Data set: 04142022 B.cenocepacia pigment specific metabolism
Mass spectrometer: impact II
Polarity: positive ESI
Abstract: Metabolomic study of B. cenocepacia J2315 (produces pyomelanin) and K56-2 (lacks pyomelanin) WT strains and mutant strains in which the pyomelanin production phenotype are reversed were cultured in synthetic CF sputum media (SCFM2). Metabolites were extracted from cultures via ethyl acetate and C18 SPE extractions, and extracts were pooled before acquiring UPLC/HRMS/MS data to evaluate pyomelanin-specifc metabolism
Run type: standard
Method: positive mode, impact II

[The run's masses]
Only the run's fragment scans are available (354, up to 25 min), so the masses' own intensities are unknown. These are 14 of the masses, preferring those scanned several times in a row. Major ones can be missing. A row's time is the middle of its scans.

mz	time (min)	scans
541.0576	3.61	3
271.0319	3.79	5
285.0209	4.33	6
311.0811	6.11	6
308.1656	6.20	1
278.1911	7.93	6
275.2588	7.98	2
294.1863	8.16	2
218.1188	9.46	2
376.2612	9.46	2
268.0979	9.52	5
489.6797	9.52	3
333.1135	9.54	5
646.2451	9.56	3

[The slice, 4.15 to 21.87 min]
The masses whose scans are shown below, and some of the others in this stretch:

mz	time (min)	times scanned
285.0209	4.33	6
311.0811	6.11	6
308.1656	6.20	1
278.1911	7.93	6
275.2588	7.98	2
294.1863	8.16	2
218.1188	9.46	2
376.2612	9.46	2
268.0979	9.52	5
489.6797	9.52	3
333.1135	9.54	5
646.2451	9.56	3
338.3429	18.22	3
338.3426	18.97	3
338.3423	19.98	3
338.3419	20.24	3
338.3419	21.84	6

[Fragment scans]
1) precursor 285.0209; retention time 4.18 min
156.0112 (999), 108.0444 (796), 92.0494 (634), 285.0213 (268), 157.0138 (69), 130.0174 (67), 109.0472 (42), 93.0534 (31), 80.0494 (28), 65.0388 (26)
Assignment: Neutral formula C10H9ClN4O2S ([M+H]+); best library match Sulfachloropyridazine, SMILES Nc1ccc(S(=O)(=O)Nc2ccc(Cl)nn2)cc1. Regioisomers cannot be ruled out by MS2.
Peak formulas, by exact mass: 285.0213 = C10H10ClN4O2S+ precursor; 156.0112 = C6H6NO2S+; 130.0174 = C4H5ClN3+; 108.0444 = C6H6NO+; 92.0494 = C6H6N+; 80.0494 = C5H6N+; 65.0388 = C5H5+

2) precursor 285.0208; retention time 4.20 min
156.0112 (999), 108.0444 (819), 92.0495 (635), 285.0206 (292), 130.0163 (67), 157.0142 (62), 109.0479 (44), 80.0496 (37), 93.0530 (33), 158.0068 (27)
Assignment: Putatively Sulfachloropyridazine (C10H9ClN4O2S, [M+H]+): Nc1ccc(S(=O)(=O)Nc2ccc(Cl)nn2)cc1.
Peak formulas, by exact mass: 285.0206 = C10H10ClN4O2S+ precursor; 156.0112 = C6H6NO2S+; 130.0163 = C4H5ClN3+; 108.0444 = C6H6NO+; 92.0495 = C6H6N+; 80.0496 = C5H6N+

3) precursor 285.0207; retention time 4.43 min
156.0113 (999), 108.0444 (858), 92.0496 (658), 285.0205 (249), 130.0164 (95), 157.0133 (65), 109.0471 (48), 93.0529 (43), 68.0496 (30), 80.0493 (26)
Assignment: Sulfachloropyridazine, C10H9ClN4O2S, [M+H]+, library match (level 2). SMILES Nc1ccc(S(=O)(=O)Nc2ccc(Cl)nn2)cc1.
Peak formulas, by exact mass: 285.0205 = C10H10ClN4O2S+ precursor; 156.0113 = C6H6NO2S+; 130.0164 = C4H5ClN3+; 108.0444 = C6H6NO+; 92.0496 = C6H6N+; 80.0493 = C5H6N+

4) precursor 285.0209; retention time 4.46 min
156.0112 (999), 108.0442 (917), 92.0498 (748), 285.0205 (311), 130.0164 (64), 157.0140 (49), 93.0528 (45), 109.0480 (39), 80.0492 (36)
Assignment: [M+H]+, C10H9ClN4O2S, Nc1ccc(S(=O)(=O)Nc2ccc(Cl)nn2)cc1, Sulfachloropyridazine [level 2].
Peak formulas, by exact mass: 285.0205 = C10H10ClN4O2S+ precursor; 156.0112 = C6H6NO2S+; 130.0164 = C4H5ClN3+; 108.0442 = C6H6NO+; 92.0498 = C6H6N+; 80.0492 = C5H6N+

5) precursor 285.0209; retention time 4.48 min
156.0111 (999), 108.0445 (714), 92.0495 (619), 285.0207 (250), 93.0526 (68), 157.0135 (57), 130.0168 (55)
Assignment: [M+H]+ of C10H9ClN4O2S: Sulfachloropyridazine, Nc1ccc(S(=O)(=O)Nc2ccc(Cl)nn2)cc1. Class: Benzene and substituted derivatives.
Peak formulas, by exact mass: 285.0207 = C10H10ClN4O2S+ precursor; 156.0111 = C6H6NO2S+; 130.0168 = C4H5ClN3+; 108.0445 = C6H6NO+; 92.0495 = C6H6N+
Candidates for C10H9ClN4O2S [M+H]+, with the chance of each: Sulfachloropyridazine, Nc1ccc(S(=O)(=O)Nc2ccc(Cl)nn2)cc1 (91%); Sulfaclozine, Nc1ccc(S(=O)(=O)Nc2cncc(Cl)n2)cc1 (4%); other (5%)

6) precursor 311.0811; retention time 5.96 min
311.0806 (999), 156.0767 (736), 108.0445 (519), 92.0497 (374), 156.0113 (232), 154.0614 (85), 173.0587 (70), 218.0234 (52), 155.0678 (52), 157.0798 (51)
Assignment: [M+H]+ of Sulfadimethoxine (C12H14N4O4S); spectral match. COc1cc(NS(=O)(=O)c2ccc(N)cc2)nc(OC)n1 Could also be Sulfadoxine (COc1ncnc(NS(=O)(=O)c2ccc(N)cc2)c1OC).
Peak formulas, by exact mass: 311.0806 = C12H15N4O4S+ precursor; 218.0234 = C6H8N3O4S+ (C6H7N lost); 156.0767 = C6H10N3O2+; 156.0113 = C6H6NO2S+; 154.0614 = C6H8N3O2+; 108.0445 = C6H6NO+; 92.0497 = C6H6N+

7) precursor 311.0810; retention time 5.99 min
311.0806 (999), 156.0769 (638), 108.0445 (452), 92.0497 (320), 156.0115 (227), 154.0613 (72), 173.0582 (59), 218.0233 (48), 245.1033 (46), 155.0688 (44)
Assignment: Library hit: Sulfadimethoxine; C12H14N4O4S; [M+H]+; COc1cc(NS(=O)(=O)c2ccc(N)cc2)nc(OC)n1. Ambiguous: Sulfadoxine (COc1ncnc(NS(=O)(=O)c2ccc(N)cc2)c1OC) fits too.
Peak formulas, by exact mass: 311.0806 = C12H15N4O4S+ precursor; 245.1033 = C12H13N4O2+ (H2O2S lost); 218.0233 = C6H8N3O4S+ (C6H7N lost); 156.0769 = C6H10N3O2+; 156.0115 = C6H6NO2S+; 154.0613 = C6H8N3O2+; 108.0445 = C6H6NO+; 92.0497 = C6H6N+

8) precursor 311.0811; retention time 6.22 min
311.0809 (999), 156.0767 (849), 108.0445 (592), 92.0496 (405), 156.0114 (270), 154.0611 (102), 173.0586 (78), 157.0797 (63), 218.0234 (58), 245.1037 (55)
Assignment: C12H14N4O4S, seen as [M+H]+. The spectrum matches Sulfadimethoxine, COc1cc(NS(=O)(=O)c2ccc(N)cc2)nc(OC)n1 (MSI level 2). Alternative with the same formula: Sulfadoxine (COc1ncnc(NS(=O)(=O)c2ccc(N)cc2)c1OC).
Peak formulas, by exact mass: 311.0809 = C12H15N4O4S+ precursor; 245.1037 = C12H13N4O2+ (H2O2S lost); 218.0234 = C6H8N3O4S+ (C6H7N lost); 156.0767 = C6H10N3O2+; 156.0114 = C6H6NO2S+; 154.0611 = C6H8N3O2+; 108.0445 = C6H6NO+; 92.0496 = C6H6N+

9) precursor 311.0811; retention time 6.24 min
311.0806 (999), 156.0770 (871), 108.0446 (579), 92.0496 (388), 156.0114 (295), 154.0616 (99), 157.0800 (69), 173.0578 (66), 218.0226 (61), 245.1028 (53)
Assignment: Sulfadimethoxine, C12H14N4O4S, [M+H]+, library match (level 2). SMILES COc1cc(NS(=O)(=O)c2ccc(N)cc2)nc(OC)n1 Alternative with the same formula: Sulfadoxine (COc1ncnc(NS(=O)(=O)c2ccc(N)cc2)c1OC).
Peak formulas, by exact mass: 311.0806 = C12H15N4O4S+ precursor; 245.1028 = C12H13N4O2+ (H2O2S lost); 218.0226 = C6H8N3O4S+ (C6H7N lost); 156.0770 = C6H10N3O2+; 156.0114 = C6H6NO2S+; 154.0616 = C6H8N3O2+; 108.0446 = C6H6NO+; 92.0496 = C6H6N+

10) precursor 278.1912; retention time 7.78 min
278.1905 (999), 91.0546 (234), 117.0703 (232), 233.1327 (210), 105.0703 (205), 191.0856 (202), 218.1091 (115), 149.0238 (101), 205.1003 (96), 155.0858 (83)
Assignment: The ion is C20H24N+.
Peak formulas, by exact mass: 278.1905 = C20H24N+ precursor; 233.1327 = C18H17+ (C2H7N lost); 205.1003 = C16H13+ (C4H11N lost); 191.0856 = C15H11+ (C5H13N lost); 155.0858 = C12H11+; 117.0703 = C9H9+; 105.0703 = C8H9+; 91.0546 = C7H7+

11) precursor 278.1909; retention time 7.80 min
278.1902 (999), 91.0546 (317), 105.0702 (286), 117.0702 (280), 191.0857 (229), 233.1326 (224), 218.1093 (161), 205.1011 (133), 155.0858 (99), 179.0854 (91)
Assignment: C20H23N, seen as [M+H]+. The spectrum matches Amitriptyline, c1cccc2c1CCc1ccccc1C2=CCCN(C)C (MSI level 2). A positional isomer or stereoisomer could give the same spectrum.
Peak formulas, by exact mass: 278.1902 = C20H24N+ precursor; 233.1326 = C18H17+ (C2H7N lost); 205.1011 = C16H13+ (C4H11N lost); 191.0857 = C15H11+ (C5H13N lost); 179.0854 = C14H11+ (C6H13N lost); 155.0858 = C12H11+; 117.0702 = C9H9+; 105.0702 = C8H9+; 91.0546 = C7H7+ benzyl/tropylium

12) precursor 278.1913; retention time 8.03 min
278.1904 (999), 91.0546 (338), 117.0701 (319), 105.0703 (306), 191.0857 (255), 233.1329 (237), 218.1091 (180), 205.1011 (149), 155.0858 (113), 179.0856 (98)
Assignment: Neutral formula C20H23N ([M+H]+); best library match Amitriptyline, SMILES CN(C)CCC=C1c2ccccc2CCc2ccccc21.
Peak formulas, by exact mass: 278.1904 = C20H24N+ precursor; 233.1329 = C18H17+ (C2H7N lost); 205.1011 = C16H13+ (C4H11N lost); 191.0857 = C15H11+ (C5H13N lost); 179.0856 = C14H11+ (C6H13N lost); 155.0858 = C12H11+; 117.0701 = C9H9+; 105.0703 = C8H9+; 91.0546 = C7H7+ benzyl/tropylium

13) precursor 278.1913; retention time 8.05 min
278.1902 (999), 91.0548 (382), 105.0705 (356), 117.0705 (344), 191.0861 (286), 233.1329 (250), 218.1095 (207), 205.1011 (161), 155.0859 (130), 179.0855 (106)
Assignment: Level 2: Amitriptyline | C20H23N | [M+H]+ | C(CCN(C)C)=C1c2ccccc2CCc2ccccc21.
Peak formulas, by exact mass: 278.1902 = C20H24N+ precursor; 233.1329 = C18H17+ (C2H7N lost); 205.1011 = C16H13+ (C4H11N lost); 191.0861 = C15H11+ (C5H13N lost); 179.0855 = C14H11+ (C6H13N lost); 155.0859 = C12H11+; 117.0705 = C9H9+; 105.0705 = C8H9+; 91.0548 = C7H7+ benzyl/tropylium

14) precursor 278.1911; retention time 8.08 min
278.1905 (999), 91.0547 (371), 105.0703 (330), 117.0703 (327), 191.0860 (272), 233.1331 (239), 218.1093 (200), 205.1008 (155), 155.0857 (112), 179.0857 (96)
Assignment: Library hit: Amitriptyline; C20H23N; [M+H]+; CN(C)CCC=C1c2ccccc2CCc2ccccc21. Regioisomers cannot be ruled out by MS2.
Peak formulas, by exact mass: 278.1905 = C20H24N+ precursor; 233.1331 = C18H17+ (C2H7N lost); 205.1008 = C16H13+ (C4H11N lost); 191.0860 = C15H11+ (C5H13N lost); 179.0857 = C14H11+ (C6H13N lost); 155.0857 = C12H11+; 117.0703 = C9H9+; 105.0703 = C8H9+; 91.0547 = C7H7+ benzyl/tropylium

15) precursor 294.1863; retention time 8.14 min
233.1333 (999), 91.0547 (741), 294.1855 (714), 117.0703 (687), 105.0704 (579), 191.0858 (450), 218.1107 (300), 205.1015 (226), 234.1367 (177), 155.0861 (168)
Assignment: The ion is C20H24NO+.
Peak formulas, by exact mass: 294.1855 = C20H24NO+ precursor; 233.1333 = C18H17+ (C2H7NO lost); 205.1015 = C16H13+ (C4H11NO lost); 191.0858 = C15H11+; 155.0861 = C12H11+; 117.0703 = C9H9+; 105.0704 = C8H9+; 91.0547 = C7H7+

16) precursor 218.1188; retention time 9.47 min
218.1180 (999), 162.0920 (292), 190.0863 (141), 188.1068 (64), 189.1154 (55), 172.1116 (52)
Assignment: Likely formula C13H15NO2 ([M+H]+, ion C13H16NO2+).
Peak formulas, by exact mass: 218.1180 = C13H16NO2+ precursor; 190.0863 = C11H12NO2+ (C2H4 lost); 188.1068 = C12H14NO+ (CH2O lost); 172.1116 = C12H14N+ (CH2O2 lost); 162.0920 = C10H12NO+ (C3H4O lost)
Candidates for C13H15NO2 [M+H]+, with the chance of each: O=Cc1cc2c3c(c1O)CCCN3CCC2 (36%); O=CC1CCN2CCCc3c(O)ccc1c32 (3%); other (61%)

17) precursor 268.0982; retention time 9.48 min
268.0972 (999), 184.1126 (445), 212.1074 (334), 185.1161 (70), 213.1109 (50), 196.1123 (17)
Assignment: The ion is C16H14NO3+.
Peak formulas, by exact mass: 268.0972 = C16H14NO3+ precursor; 212.1074 = C14H14NO+ (C2O2 lost); 184.1126 = C13H14N+ (C3O3 lost)

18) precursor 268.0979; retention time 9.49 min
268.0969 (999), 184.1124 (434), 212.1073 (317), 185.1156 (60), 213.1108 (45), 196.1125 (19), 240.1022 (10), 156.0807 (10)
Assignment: The ion is C16H14NO3+.
Peak formulas, by exact mass: 268.0969 = C16H14NO3+ precursor; 212.1073 = C14H14NO+ (C2O2 lost); 196.1125 = C14H14N+ (C2O3 lost); 184.1124 = C13H14N+ (C3O3 lost)

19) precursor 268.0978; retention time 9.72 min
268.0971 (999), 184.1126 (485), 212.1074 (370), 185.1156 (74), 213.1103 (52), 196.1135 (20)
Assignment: The ion is C16H14NO3+.
Peak formulas, by exact mass: 268.0971 = C16H14NO3+ precursor; 212.1074 = C14H14NO+ (C2O2 lost); 196.1135 = C14H14N+ (C2O3 lost); 184.1126 = C13H14N+ (C3O3 lost)

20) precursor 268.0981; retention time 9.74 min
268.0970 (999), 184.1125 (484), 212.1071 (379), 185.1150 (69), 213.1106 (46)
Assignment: The ion is C16H14NO3+. Class: Coumarins and derivatives.
Peak formulas, by exact mass: 268.0970 = C16H14NO3+ precursor; 212.1071 = C14H14NO+ (C2O2 lost); 184.1125 = C13H14N+ (C3O3 lost)

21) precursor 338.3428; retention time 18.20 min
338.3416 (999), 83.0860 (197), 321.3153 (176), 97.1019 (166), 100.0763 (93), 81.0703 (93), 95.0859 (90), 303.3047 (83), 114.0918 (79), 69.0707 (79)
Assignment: Likely formula C22H43NO ([M+H]+, ion C22H44NO+).
Peak formulas, by exact mass: 338.3416 = C22H44NO+ precursor; 321.3153 = C22H41O+ (NH3 lost); 303.3047 = C22H39+ (H2O + NH3 lost); 114.0918 = C6H12NO+; 100.0763 = C5H10NO+; 97.1019 = C7H13+; 95.0859 = C7H11+; 83.0860 = C6H11+; 81.0703 = C6H9+; 69.0707 = C5H9+

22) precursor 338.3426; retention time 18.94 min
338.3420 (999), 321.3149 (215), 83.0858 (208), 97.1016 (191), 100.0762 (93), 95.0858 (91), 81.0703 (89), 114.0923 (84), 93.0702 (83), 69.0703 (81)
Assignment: Likely formula C22H43NO ([M+H]+, ion C22H44NO+).
Peak formulas, by exact mass: 338.3420 = C22H44NO+ precursor; 321.3149 = C22H41O+ (NH3 lost); 114.0923 = C6H12NO+; 100.0762 = C5H10NO+; 97.1016 = C7H13+; 95.0858 = C7H11+; 93.0702 = C7H9+; 83.0858 = C6H11+; 81.0703 = C6H9+; 69.0703 = C5H9+

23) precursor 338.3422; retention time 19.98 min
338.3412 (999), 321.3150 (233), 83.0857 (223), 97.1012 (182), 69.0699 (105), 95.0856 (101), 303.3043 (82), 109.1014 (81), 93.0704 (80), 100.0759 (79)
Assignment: C22H43NO, seen as [M+H]+: FA 22:1 amide. Double-bond position and branching are not determined.
Peak formulas, by exact mass: 338.3412 = C22H44NO+ precursor; 321.3150 = C22H41O+ (NH3 lost); 303.3043 = C22H39+ (H2O + NH3 lost); 109.1014 = C8H13+; 100.0759 = C5H10NO+; 97.1012 = C7H13+; 95.0856 = C7H11+; 93.0704 = C7H9+; 83.0857 = C6H11+; 69.0699 = C5H9+

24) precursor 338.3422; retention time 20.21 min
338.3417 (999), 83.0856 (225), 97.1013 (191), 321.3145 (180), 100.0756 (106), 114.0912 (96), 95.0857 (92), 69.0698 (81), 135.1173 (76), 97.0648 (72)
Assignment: [M+H]+ of FA 22:1 amide, C22H43NO; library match, given at the level the spectrum supports.
Peak formulas, by exact mass: 338.3417 = C22H44NO+ precursor; 321.3145 = C22H41O+ (NH3 lost); 135.1173 = C10H15+; 114.0912 = C6H12NO+; 100.0756 = C5H10NO+; 97.1013 = C7H13+; 97.0648 = C6H9O+; 95.0857 = C7H11+; 83.0856 = C6H11+; 69.0698 = C5H9+

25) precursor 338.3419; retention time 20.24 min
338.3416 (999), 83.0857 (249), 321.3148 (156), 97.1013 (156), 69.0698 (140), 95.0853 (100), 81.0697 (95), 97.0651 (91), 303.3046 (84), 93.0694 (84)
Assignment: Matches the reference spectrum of FA 22:1 amide: C22H43NO, ion [M+H]+. Double-bond position and branching are not determined.
Peak formulas, by exact mass: 338.3416 = C22H44NO+ precursor; 321.3148 = C22H41O+ (NH3 lost); 303.3046 = C22H39+ (H2O + NH3 lost); 97.1013 = C7H13+; 97.0651 = C6H9O+; 95.0853 = C7H11+; 93.0694 = C7H9+; 83.0857 = C6H11+; 81.0697 = C6H9+; 69.0698 = C5H9+

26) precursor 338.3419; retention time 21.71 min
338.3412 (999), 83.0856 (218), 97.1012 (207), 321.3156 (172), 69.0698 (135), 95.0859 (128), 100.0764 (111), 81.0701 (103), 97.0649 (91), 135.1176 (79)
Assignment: C22H43NO, seen as [M+H]+: FA 22:1 amide.
Peak formulas, by exact mass: 338.3412 = C22H44NO+ precursor; 321.3156 = C22H41O+ (NH3 lost); 135.1176 = C10H15+; 100.0764 = C5H10NO+; 97.1012 = C7H13+; 97.0649 = C6H9O+; 95.0859 = C7H11+; 83.0856 = C6H11+; 81.0701 = C6H9+; 69.0698 = C5H9+

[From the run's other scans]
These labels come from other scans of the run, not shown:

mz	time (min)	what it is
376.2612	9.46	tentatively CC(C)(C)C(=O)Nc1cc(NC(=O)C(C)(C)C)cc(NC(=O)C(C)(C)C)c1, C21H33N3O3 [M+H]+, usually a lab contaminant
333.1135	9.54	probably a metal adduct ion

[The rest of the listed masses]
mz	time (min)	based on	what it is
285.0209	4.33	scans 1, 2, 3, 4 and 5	putatively Sulfachloropyridazine, C10H9ClN4O2S [M+H]+, often an added standard
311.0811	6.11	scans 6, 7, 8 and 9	putatively Sulfadimethoxine or an isomer, C12H14N4O4S [M+H]+, often an added standard
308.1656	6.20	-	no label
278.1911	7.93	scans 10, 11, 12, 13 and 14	putatively Amitriptyline, C20H23N [M+H]+
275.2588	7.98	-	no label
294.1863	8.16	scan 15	C20H24NO+
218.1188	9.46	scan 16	probably C13H15NO2 [M+H]+
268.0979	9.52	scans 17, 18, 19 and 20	C16H14NO3+
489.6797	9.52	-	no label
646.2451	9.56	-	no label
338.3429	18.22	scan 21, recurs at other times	probably C22H43NO [M+H]+ (perhaps background, or a peak's tail)
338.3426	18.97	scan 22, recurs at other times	probably C22H43NO [M+H]+ (perhaps background, or a peak's tail)
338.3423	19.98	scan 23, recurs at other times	putatively FA 22:1 amide, C22H43NO [M+H]+, usually a lab contaminant (perhaps background, or a peak's tail)
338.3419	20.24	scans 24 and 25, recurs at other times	putatively FA 22:1 amide, C22H43NO [M+H]+, usually a lab contaminant (perhaps background, or a peak's tail)
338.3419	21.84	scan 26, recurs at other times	putatively FA 22:1 amide, C22H43NO [M+H]+, usually a lab contaminant (perhaps background, or a peak's tail)